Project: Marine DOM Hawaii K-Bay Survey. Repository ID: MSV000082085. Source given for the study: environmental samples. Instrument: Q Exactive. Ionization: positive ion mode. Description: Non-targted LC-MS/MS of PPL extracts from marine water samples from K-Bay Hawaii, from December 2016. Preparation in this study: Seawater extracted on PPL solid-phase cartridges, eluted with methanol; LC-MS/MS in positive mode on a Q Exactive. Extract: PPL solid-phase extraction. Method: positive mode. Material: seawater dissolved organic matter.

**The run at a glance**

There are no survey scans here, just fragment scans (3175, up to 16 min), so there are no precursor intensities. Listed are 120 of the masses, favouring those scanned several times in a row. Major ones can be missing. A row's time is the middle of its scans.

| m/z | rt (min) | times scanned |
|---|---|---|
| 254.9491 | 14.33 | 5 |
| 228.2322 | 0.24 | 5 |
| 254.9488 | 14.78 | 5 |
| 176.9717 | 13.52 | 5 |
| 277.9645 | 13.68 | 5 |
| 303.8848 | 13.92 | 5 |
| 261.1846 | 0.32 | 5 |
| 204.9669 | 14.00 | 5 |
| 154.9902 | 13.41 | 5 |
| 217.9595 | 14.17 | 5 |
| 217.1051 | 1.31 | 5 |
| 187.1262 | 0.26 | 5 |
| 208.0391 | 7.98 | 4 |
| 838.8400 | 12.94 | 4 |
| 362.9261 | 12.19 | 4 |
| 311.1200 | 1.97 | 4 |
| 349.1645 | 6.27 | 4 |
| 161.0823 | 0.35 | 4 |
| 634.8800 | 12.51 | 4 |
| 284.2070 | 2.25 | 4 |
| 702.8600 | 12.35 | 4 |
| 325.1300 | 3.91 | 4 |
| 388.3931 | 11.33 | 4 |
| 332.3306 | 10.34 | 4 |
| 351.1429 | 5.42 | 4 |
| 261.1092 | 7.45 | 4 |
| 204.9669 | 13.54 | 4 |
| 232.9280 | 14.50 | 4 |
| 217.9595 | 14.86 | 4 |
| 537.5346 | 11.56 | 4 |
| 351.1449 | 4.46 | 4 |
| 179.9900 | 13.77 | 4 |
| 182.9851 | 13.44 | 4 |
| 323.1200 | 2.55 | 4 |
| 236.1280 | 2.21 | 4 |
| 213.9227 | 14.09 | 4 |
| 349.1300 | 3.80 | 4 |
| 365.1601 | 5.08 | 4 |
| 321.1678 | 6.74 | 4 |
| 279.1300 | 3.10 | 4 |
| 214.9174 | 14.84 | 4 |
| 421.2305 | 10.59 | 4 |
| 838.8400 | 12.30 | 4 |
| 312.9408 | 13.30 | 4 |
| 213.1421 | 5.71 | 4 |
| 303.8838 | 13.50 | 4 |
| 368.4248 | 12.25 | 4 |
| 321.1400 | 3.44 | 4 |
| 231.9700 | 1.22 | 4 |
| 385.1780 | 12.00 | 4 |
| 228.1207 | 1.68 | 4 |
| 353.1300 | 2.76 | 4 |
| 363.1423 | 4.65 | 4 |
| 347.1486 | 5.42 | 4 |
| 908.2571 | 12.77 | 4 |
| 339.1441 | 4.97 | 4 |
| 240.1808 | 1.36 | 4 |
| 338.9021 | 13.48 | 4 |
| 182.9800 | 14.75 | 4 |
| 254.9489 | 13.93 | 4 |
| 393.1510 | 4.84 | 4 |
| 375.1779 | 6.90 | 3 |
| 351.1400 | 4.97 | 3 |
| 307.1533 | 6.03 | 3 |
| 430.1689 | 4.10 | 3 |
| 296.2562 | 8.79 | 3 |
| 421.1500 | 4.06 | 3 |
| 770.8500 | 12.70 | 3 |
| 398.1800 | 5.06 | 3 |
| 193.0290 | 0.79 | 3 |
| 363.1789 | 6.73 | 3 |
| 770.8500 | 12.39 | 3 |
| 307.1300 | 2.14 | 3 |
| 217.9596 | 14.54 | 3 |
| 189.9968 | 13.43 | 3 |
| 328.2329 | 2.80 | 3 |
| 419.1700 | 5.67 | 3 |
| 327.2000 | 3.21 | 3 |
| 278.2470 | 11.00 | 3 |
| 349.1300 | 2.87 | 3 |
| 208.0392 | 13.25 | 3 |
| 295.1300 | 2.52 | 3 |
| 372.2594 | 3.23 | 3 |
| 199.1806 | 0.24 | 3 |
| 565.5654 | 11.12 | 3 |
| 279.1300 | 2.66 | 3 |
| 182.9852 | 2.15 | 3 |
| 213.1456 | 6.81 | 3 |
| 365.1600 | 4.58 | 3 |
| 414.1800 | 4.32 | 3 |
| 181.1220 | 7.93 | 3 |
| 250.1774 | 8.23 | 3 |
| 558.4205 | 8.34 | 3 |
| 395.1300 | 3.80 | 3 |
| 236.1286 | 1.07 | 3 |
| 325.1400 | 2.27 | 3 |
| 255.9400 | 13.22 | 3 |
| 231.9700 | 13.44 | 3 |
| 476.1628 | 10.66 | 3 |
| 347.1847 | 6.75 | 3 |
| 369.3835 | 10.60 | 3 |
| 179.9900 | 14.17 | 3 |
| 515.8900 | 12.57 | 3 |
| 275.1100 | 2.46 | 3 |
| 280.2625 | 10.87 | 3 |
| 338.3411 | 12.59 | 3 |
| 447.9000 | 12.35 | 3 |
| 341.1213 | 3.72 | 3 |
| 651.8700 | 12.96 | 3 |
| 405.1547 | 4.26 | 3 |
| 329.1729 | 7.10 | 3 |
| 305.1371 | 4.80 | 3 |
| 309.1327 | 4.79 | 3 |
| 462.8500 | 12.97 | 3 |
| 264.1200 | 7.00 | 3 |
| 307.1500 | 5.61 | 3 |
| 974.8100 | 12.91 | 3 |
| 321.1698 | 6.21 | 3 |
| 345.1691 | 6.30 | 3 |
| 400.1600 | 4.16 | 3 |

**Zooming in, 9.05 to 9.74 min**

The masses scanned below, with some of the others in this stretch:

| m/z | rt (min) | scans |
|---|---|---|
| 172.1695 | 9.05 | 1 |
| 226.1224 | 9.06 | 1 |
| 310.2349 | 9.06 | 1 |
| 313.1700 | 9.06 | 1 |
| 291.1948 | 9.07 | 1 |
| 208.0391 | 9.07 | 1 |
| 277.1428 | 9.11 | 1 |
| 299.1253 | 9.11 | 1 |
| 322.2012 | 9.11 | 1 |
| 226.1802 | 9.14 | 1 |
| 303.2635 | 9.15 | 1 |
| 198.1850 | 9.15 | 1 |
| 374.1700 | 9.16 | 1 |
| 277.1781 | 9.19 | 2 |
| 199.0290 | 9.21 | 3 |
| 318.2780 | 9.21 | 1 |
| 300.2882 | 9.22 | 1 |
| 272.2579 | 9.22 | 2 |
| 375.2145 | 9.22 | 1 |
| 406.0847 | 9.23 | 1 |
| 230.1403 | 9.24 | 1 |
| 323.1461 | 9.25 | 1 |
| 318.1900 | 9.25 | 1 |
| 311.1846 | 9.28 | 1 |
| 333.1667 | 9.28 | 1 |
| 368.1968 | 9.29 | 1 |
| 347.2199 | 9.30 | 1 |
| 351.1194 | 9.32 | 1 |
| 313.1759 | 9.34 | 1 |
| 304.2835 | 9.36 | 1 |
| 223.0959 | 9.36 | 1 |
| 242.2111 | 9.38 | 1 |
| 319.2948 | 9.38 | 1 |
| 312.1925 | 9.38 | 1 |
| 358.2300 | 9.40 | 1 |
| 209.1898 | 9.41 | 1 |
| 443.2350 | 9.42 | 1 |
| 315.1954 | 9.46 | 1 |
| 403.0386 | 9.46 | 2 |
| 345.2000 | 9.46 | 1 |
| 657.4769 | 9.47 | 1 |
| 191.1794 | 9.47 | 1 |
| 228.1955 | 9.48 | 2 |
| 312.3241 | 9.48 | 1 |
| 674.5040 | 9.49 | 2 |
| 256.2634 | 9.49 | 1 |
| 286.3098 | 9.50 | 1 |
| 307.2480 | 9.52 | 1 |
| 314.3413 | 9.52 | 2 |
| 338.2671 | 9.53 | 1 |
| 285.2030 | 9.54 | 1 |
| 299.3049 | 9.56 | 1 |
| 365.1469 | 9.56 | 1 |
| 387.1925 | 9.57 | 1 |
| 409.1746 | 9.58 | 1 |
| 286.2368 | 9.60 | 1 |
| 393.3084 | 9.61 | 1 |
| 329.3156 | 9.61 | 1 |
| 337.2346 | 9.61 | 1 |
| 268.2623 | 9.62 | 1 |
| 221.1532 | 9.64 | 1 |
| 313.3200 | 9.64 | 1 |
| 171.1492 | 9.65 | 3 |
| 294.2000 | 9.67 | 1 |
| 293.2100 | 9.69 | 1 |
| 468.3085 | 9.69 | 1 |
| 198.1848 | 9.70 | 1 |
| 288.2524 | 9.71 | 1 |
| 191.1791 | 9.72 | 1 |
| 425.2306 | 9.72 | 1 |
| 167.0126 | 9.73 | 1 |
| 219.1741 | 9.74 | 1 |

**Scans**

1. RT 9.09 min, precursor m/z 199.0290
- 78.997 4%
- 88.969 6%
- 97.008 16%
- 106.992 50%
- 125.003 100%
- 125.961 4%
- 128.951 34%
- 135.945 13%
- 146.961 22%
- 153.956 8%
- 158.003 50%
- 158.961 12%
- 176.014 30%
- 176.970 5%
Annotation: Likely iron adduct ion: FeC7H13NO2+. This scan alone may not settle the call.

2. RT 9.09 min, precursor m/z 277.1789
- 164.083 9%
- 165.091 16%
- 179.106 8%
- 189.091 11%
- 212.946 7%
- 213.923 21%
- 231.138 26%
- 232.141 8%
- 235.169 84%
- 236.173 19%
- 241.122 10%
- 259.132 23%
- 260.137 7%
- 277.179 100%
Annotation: Ion formula C17H25O3+; adduct and structure open.
Annotated peaks:
  m/z 164.083 C10H12O2+•
  m/z 165.091 C10H13O2+
  m/z 179.106 C11H15O2+
  m/z 189.091 C12H13O2+
  m/z 231.138 C15H19O2+
  m/z 235.169 C15H23O2+
  m/z 277.179 C17H25O3+ (precursor)

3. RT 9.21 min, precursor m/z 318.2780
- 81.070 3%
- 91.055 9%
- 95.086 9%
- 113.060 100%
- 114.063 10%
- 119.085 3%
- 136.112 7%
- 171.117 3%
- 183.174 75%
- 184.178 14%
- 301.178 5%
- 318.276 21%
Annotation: Best ion formula, uncertain: C21H36NO+. Some main peaks are unassigned, so the spectrum may be mixed.

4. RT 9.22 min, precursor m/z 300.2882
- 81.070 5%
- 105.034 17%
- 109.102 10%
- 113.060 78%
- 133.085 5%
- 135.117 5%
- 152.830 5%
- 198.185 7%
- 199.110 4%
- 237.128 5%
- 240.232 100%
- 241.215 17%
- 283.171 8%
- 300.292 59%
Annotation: Best ion formula, uncertain: C18H38NO2+.
Annotated peaks:
  m/z 81.070 C6H9+
  m/z 109.102 C8H13+
  m/z 113.060 C6H9O2+
  m/z 135.117 C10H15+
  m/z 198.185 C12H24NO+
  m/z 240.232 C15H30NO+
  m/z 241.215 C15H29O2+
  m/z 300.292 C18H38NO2+ (precursor)

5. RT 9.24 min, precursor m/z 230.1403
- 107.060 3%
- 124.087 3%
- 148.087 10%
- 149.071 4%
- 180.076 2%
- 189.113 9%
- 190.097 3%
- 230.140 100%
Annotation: Best ion formula, uncertain: C12H16N5+.
Annotated peaks:
  m/z 107.060 C6H7N2+
  m/z 124.087 C6H10N3+
  m/z 148.087 C8H10N3+
  m/z 189.113 C10H13N4+
  m/z 230.140 C12H16N5+ (precursor)

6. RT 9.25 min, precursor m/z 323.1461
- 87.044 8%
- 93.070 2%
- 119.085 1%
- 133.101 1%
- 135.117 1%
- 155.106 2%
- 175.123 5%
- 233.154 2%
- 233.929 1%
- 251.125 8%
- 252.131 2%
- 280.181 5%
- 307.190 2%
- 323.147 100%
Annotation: Best ion formula, uncertain: C15H24NaO6+.
Chance of each structure for C15H24O6 [M+Na]+:
  2-[2-(2-prop-2-enoyloxypropoxy)propoxy]propyl prop-2-enoate, C=CC(=O)OCC(C)OCC(C)OCC(C)OC(=O)C=C (0.12)
  not listed (0.88)
Annotated peaks:
  m/z 87.044 C4H7O2+
  m/z 93.070 C7H9+
  m/z 119.085 C9H11+
  m/z 133.101 C10H13+
  m/z 135.117 C10H15+
  m/z 155.106 C9H15O2+
  m/z 251.125 C12H20NaO4+
  m/z 323.147 C15H24NaO6+ (precursor)

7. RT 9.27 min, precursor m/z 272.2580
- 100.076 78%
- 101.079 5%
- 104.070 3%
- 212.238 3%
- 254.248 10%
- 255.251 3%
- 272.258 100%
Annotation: Likely formula C16H33NO2 ([M+H]+, ion C16H34NO2+).
Chance of each structure for C16H33NO2 [M+H]+:
  4-dodecyl-4-oxidomorpholin-4-ium, CCCCCCCCCCCC[N+]1([O-])CCOCC1 (0.23)
  not listed (0.77)
Annotated peaks:
  m/z 100.076 C5H10NO+
  m/z 254.248 C16H32NO+
  m/z 272.258 C16H34NO2+ (precursor)

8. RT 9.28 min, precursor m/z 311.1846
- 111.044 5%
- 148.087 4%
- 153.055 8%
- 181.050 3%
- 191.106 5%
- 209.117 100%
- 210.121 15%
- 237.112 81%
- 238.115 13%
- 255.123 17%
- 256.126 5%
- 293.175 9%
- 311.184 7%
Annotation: Best ion formula, uncertain: C17H27O5+.
Annotated peaks:
  m/z 111.044 C6H7O2+
  m/z 153.055 C8H9O3+
  m/z 191.106 C12H15O2+
  m/z 209.117 C12H17O3+
  m/z 237.112 C13H17O4+
  m/z 255.123 C13H19O5+
  m/z 293.175 C17H25O4+
  m/z 311.184 C17H27O5+ (precursor)

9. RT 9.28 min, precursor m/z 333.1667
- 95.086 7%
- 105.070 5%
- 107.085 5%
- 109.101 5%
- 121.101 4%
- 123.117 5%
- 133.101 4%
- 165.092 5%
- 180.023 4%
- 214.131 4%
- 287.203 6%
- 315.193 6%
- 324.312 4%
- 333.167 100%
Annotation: Best ion formula, uncertain: C17H26NaO5+.
Chance of each structure for C17H26O5 [M+Na]+:
  CC(C)CC12CCC3C(C)CCC4CC(=O)OC(O1)C43OO2 (0.17)
  CCCCC12CCC3C(C)CCC4CC(=O)OC(O1)C43OO2 (0.08)
  not listed (0.75)
Annotated peaks:
  m/z 95.086 C7H11+
  m/z 105.070 C8H9+
  m/z 107.085 C8H11+
  m/z 109.101 C8H13+
  m/z 121.101 C9H13+
  m/z 123.117 C9H15+
  m/z 133.101 C10H13+
  m/z 165.092 C10H13O2+
  m/z 333.167 C17H26NaO5+ (precursor)

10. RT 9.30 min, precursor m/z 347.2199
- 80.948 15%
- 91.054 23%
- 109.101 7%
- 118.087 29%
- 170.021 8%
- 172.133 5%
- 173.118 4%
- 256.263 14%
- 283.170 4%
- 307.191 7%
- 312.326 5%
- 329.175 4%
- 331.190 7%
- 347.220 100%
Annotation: Best ion formula, uncertain: C21H31O4+. This scan alone may not settle the call.

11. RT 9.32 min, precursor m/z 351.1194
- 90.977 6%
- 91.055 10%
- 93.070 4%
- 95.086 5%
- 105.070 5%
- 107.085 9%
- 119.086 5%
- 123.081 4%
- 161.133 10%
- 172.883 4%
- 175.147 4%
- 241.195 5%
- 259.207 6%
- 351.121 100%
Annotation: Best ion formula, uncertain: C19H20NaO5+.
Annotated peaks:
  m/z 91.055 C7H7+
  m/z 93.070 C7H9+
  m/z 95.086 C7H11+
  m/z 105.070 C8H9+
  m/z 107.085 C8H11+
  m/z 119.086 C9H11+
  m/z 123.081 C8H11O+
  m/z 161.133 C12H17+
  m/z 351.121 C19H20NaO5+ (precursor)

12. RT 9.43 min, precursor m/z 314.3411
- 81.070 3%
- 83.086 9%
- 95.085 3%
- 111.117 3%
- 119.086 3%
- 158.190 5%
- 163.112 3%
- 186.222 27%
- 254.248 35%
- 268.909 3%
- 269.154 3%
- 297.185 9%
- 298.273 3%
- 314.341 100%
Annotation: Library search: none. Formula: undetermined. Small ions: 158.190 C10H24N+, 111.117 C8H15+, 95.085 C7H11+, 83.086 C6H11+, 81.070 C6H9+.

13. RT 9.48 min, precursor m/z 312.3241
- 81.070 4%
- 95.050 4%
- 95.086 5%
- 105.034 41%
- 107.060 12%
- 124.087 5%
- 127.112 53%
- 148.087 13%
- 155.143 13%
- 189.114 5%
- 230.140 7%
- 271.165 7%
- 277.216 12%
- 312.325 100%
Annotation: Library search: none. Tentative formulas, best first: C20H42NO+, score 0.20. Small ions: 107.060 C6H7N2+, 95.086 C7H11+, 95.050 C6H7O+, 81.070 C6H9+.

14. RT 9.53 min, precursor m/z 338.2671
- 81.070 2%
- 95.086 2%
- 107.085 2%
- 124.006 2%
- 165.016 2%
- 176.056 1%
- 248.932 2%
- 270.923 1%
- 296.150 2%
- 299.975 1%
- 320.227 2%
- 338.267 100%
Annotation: Best ion formula, uncertain: C18H37NNaO3+. Another ion of the same compound would help confirm this.

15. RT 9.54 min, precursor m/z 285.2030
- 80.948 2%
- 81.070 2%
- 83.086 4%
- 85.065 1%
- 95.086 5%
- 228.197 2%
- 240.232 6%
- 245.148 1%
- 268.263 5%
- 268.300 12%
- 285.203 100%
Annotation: Best ion formula, uncertain: C14H30NaO4+. Another ion of the same compound would help confirm this.

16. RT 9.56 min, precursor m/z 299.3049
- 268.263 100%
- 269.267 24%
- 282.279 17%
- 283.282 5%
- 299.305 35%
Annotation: Tentatively N-[3-(methylamino)propyl]tetradecanamide, CCCCCCCCCCCCCC(=O)NCCCNC or a related isomer (C18H38N2O, [M+H]+).
Annotated peaks:
  m/z 268.263 C17H34NO+
  m/z 282.279 C18H36NO+
  m/z 299.305 C18H39N2O+ (precursor)

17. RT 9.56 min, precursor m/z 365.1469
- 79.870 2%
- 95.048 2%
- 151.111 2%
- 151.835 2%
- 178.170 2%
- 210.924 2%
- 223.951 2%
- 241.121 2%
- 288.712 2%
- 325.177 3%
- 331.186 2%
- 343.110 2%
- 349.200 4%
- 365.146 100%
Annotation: Ion formula C19H22N2NaO4+; adduct and structure open. Another ion of the same compound would help confirm this.

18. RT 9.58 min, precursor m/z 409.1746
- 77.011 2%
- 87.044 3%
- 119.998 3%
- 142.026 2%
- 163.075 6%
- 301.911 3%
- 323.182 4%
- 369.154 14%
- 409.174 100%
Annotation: Best ion formula, uncertain: C23H25N2O5+. This scan alone may not settle the call.

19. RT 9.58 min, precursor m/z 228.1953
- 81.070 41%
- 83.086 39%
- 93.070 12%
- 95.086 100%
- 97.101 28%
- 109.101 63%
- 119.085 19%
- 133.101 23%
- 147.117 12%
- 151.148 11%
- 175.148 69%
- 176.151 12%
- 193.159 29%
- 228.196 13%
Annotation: Ion formula C13H26NO2+; adduct and structure open.
Annotated peaks:
  m/z 81.070 C6H9+
  m/z 83.086 C6H11+
  m/z 93.070 C7H9+
  m/z 95.086 C7H11+
  m/z 97.101 C7H13+
  m/z 109.101 C8H13+
  m/z 119.085 C9H11+
  m/z 133.101 C10H13+
  m/z 147.117 C11H15+
  m/z 151.148 C11H19+
  m/z 175.148 C13H19+
  m/z 193.159 C13H21O+
  m/z 228.196 C13H26NO2+ (precursor)

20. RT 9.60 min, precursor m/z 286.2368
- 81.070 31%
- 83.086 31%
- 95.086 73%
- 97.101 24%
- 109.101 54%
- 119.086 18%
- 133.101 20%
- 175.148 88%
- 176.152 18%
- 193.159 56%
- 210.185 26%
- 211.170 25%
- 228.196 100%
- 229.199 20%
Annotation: Ion formula C16H32NO3+; adduct and structure open.
Annotated peaks:
  m/z 81.070 C6H9+
  m/z 83.086 C6H11+
  m/z 95.086 C7H11+
  m/z 97.101 C7H13+
  m/z 109.101 C8H13+
  m/z 119.086 C9H11+
  m/z 133.101 C10H13+
  m/z 175.148 C13H19+
  m/z 193.159 C13H21O+
  m/z 210.185 C13H24NO+
  m/z 211.170 C13H23O2+
  m/z 228.196 C13H26NO2+

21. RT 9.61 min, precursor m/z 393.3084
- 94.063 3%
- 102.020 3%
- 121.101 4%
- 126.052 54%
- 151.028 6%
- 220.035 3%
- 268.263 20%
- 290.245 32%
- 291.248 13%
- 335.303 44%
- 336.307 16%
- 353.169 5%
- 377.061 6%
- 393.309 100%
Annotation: Likely Myristamidopropyl betaine, CCCCCCCCCCCCCC(=O)NCCC[N+](C)(C)CC(=O)[O-] or a close isomer (C21H42N2O3, [M+Na]+).
Annotated peaks:
  m/z 94.063 C4H9NNa+
  m/z 121.101 C9H13+
  m/z 126.052 C4H9NNaO2+
  m/z 268.263 C17H34NO+
  m/z 290.245 C17H33NNaO+
  m/z 335.303 C19H40N2NaO+
  m/z 393.309 C21H42N2NaO3+ (precursor)

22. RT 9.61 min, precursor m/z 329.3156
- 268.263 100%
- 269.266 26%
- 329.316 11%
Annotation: Likely N,N-dimethyl-3-(tetradecanoylamino)propan-1-amine oxide, CCCCCCCCCCCCCC(=O)NCCC[N+](C)(C)[O-] or a close isomer (C19H40N2O2, [M+H]+).
Annotated peaks:
  m/z 268.263 C17H34NO+
  m/z 329.316 C19H41N2O2+ (precursor)

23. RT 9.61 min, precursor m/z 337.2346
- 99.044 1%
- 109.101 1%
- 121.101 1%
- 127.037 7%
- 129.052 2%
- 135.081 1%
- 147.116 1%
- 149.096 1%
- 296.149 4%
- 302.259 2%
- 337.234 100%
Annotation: Best ion formula, uncertain: C18H34NaO4+.
Chance of each structure for C18H34O4 [M+Na]+:
  Dimethyl hexadecanedioate, COC(=O)CCCCCCCCCCCCCCC(=O)OC (0.12)
  not listed (0.88)
Annotated peaks:
  m/z 99.044 C5H7O2+
  m/z 109.101 C8H13+
  m/z 121.101 C9H13+
  m/z 127.037 C4H8NaO3+
  m/z 129.052 C4H10NaO3+
  m/z 135.081 C9H11O+
  m/z 147.116 C11H15+
  m/z 149.096 C10H13O+
  m/z 337.234 C18H34NaO4+ (precursor)

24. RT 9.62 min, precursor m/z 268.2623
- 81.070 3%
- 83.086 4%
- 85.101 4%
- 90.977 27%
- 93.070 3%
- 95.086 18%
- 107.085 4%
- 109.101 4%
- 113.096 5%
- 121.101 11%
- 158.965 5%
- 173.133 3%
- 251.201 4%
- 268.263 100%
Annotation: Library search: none. Formula: undetermined. Small ions: 109.101 C8H13+, 95.086 C7H11+, 85.101 C6H13+, 83.086 C6H11+, 81.070 C6H9+.

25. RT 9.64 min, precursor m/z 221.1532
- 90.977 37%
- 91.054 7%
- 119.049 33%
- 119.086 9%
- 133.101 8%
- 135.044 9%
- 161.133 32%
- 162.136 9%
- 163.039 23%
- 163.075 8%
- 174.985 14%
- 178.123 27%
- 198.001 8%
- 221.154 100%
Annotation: Ion formula C14H21O2+; adduct and structure open.
Annotated peaks:
  m/z 91.054 C7H7+
  m/z 119.049 C8H7O+
  m/z 119.086 C9H11+
  m/z 133.101 C10H13+
  m/z 135.044 C8H7O2+
  m/z 161.133 C12H17+
  m/z 163.075 C10H11O2+
  m/z 221.154 C14H21O2+ (precursor)

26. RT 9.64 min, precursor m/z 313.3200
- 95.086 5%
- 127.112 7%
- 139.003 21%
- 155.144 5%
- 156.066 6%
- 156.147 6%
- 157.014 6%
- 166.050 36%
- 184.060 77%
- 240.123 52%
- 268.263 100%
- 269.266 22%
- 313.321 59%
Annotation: Likely formula C19H40N2O ([M+H]+, ion C19H41N2O+). Some main peaks are unassigned, so the spectrum may be mixed.

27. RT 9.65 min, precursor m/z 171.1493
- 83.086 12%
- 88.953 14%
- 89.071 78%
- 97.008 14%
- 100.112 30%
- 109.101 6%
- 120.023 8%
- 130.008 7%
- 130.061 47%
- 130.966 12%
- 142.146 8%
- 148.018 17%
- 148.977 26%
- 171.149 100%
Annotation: Likely formula C9H18N2O ([M+H]+, ion C9H19N2O+).

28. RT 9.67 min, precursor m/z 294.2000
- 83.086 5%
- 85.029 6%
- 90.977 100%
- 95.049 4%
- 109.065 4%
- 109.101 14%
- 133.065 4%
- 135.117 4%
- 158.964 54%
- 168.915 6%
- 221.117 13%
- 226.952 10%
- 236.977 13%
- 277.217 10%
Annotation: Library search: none. Formula: undetermined. Small ions: 109.101 C8H13+, 85.029 C4H5O2+.

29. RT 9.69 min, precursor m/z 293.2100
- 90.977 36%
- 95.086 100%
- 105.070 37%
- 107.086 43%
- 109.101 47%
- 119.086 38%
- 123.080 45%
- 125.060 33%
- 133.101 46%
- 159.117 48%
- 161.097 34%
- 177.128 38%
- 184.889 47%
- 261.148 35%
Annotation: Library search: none. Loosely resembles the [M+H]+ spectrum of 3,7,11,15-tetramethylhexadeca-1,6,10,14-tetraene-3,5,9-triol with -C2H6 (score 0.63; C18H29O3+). Tentative formulas, best first: C18H29O3+, score 0.56. Under C18H29O3+: peaks explained: 177.128 C12H17O+, 161.097 C11H13O+, 159.117 C12H15+, 133.101 C10H13+, 125.060 C7H9O2+, 123.080 C8H11O+, 119.086 C9H11+, 109.101 C8H13+, 107.086 C8H11+, 105.070 C8H9+, 95.086 C7H11+.

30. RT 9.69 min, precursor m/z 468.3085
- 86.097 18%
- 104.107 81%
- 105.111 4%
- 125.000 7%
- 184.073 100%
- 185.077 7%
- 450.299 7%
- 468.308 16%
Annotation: Fragments are those of a lysophosphatidylcholine. Mass fits LPC 14:0, C22H46NO7P, as [M+H]+. Branching and the place of the chain on the backbone are not determined.
Annotated peaks:
  m/z 86.097 C5H12N+
  m/z 104.107 C5H14NO+
  m/z 125.000 C2H6O4P+
  m/z 184.073 C5H15NO4P+
  m/z 450.299 C22H45NO6P+
  m/z 468.308 C22H47NO7P+ (precursor)

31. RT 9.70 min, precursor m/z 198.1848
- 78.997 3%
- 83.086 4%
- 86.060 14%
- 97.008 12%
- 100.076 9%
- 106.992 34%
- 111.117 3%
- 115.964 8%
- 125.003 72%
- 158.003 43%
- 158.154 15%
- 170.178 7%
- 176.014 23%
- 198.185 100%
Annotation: Ion formula C12H24NO+; adduct and structure open. This scan alone may not settle the call. Some main peaks are unassigned, so the spectrum may be mixed.

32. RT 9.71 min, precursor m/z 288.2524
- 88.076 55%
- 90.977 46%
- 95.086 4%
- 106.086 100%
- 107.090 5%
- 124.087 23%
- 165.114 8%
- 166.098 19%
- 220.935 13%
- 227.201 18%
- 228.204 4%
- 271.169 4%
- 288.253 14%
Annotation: Likely Lauryl diethanolamide, CCCCCCCCCCCC(=O)N(CCO)CCO or a close isomer (C16H33NO3, [M+H]+).
Annotated peaks:
  m/z 88.076 C4H10NO+
  m/z 106.086 C4H12NO2+
  m/z 227.201 C14H27O2+
  m/z 288.253 C16H34NO3+ (precursor)

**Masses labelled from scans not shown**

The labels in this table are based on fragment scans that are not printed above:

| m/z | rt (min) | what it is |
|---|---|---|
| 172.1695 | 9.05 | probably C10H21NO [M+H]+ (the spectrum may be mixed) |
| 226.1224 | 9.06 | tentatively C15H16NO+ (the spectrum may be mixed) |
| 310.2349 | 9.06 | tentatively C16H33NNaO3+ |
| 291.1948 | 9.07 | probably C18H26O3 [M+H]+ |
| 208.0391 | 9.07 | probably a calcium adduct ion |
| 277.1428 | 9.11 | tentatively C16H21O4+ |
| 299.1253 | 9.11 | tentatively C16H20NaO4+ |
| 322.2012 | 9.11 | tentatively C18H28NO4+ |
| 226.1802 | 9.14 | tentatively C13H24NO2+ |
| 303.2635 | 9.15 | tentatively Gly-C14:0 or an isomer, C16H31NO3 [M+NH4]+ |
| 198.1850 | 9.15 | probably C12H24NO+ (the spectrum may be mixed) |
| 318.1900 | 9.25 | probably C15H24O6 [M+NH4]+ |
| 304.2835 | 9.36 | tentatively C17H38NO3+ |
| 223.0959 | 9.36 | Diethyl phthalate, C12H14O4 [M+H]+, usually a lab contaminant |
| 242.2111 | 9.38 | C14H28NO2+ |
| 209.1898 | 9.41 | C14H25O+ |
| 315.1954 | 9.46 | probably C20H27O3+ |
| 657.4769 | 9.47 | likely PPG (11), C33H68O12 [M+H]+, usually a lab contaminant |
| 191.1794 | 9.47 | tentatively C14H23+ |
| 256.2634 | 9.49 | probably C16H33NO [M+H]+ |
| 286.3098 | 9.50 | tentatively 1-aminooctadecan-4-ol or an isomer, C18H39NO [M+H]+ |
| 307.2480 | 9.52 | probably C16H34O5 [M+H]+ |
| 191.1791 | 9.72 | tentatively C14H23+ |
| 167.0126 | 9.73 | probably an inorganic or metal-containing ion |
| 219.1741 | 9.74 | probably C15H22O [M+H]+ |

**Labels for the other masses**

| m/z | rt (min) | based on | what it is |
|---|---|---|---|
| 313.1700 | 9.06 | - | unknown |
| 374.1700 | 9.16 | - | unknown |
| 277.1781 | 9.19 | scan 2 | C17H25O3+ |
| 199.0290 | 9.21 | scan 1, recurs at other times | probably an iron adduct ion (perhaps background, or a peak's tail) |
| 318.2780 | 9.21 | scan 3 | tentatively C21H36NO+ (the spectrum may be mixed) |
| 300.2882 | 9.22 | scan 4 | tentatively C18H38NO2+ |
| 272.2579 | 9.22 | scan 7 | probably C16H33NO2 [M+H]+ |
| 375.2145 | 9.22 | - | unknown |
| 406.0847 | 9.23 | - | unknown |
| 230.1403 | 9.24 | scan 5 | tentatively C12H16N5+ |
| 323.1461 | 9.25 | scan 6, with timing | probably [M+Na]+ of the molecule that gives 318.1900 (C15H24O6) |
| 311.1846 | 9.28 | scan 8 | tentatively C17H27O5+ |
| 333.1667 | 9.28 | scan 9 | tentatively C17H26NaO5+ |
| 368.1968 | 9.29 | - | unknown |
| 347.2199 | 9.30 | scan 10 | tentatively C21H31O4+ |
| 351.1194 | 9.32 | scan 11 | tentatively C19H20NaO5+ |
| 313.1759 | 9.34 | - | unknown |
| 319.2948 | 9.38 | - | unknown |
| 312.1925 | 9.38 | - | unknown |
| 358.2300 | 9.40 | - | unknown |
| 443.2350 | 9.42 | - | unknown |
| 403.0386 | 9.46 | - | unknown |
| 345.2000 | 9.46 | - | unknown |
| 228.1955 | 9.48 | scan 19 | C13H26NO2+ |
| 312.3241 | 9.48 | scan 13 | unknown |
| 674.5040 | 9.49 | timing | probably [M+NH4]+ of the molecule that gives 657.4769 (likely PPG (11)), usually a lab contaminant |
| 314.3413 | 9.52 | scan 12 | unknown |
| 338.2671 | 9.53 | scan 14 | tentatively C18H37NNaO3+ |
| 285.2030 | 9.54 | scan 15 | tentatively C14H30NaO4+ |
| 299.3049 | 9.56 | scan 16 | tentatively N-[3-(methylamino)propyl]tetradecanamide or an isomer, C18H38N2O [M+H]+, usually a lab contaminant |
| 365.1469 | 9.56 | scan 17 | probably C19H22N2NaO4+ |
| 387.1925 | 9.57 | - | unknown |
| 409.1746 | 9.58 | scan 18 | tentatively C23H25N2O5+ |
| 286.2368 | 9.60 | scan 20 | C16H32NO3+ |
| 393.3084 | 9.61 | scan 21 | likely Myristamidopropyl betaine or an isomer, C21H42N2O3 [M+Na]+, usually a lab contaminant |
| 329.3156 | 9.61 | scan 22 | likely N,N-dimethyl-3-(tetradecanoylamino)propan-1-amine oxide or an isomer, C19H40N2O2 [M+H]+, usually a lab contaminant |
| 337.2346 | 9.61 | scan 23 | tentatively C18H34NaO4+ |
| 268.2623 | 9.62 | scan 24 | unknown |
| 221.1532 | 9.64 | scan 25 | C14H21O2+ |
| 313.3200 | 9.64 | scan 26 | probably C19H40N2O [M+H]+ (the spectrum may be mixed) |
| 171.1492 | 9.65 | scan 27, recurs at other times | probably C9H18N2O [M+H]+ (perhaps background, or a peak's tail) |
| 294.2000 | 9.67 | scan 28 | unknown |
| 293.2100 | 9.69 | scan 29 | unknown |
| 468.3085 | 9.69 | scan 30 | LPC 14:0, C22H46NO7P [M+H]+ |
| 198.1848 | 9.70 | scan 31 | probably C12H24NO+ (the spectrum may be mixed) |
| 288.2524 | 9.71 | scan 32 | likely Lauryl diethanolamide or an isomer, C16H33NO3 [M+H]+, usually a lab contaminant |
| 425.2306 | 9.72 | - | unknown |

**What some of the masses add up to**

- At 9.25 min, 2 masses probably come from one molecule, C15H24O6: 318.1900 [M+NH4]+ and 323.1461 [M+Na]+.
- At 9.47 min, 2 masses probably come from one molecule, likely PPG (11) (C33H68O12), usually a lab contaminant: 657.4769 [M+H]+ and 674.5040 [M+NH4]+.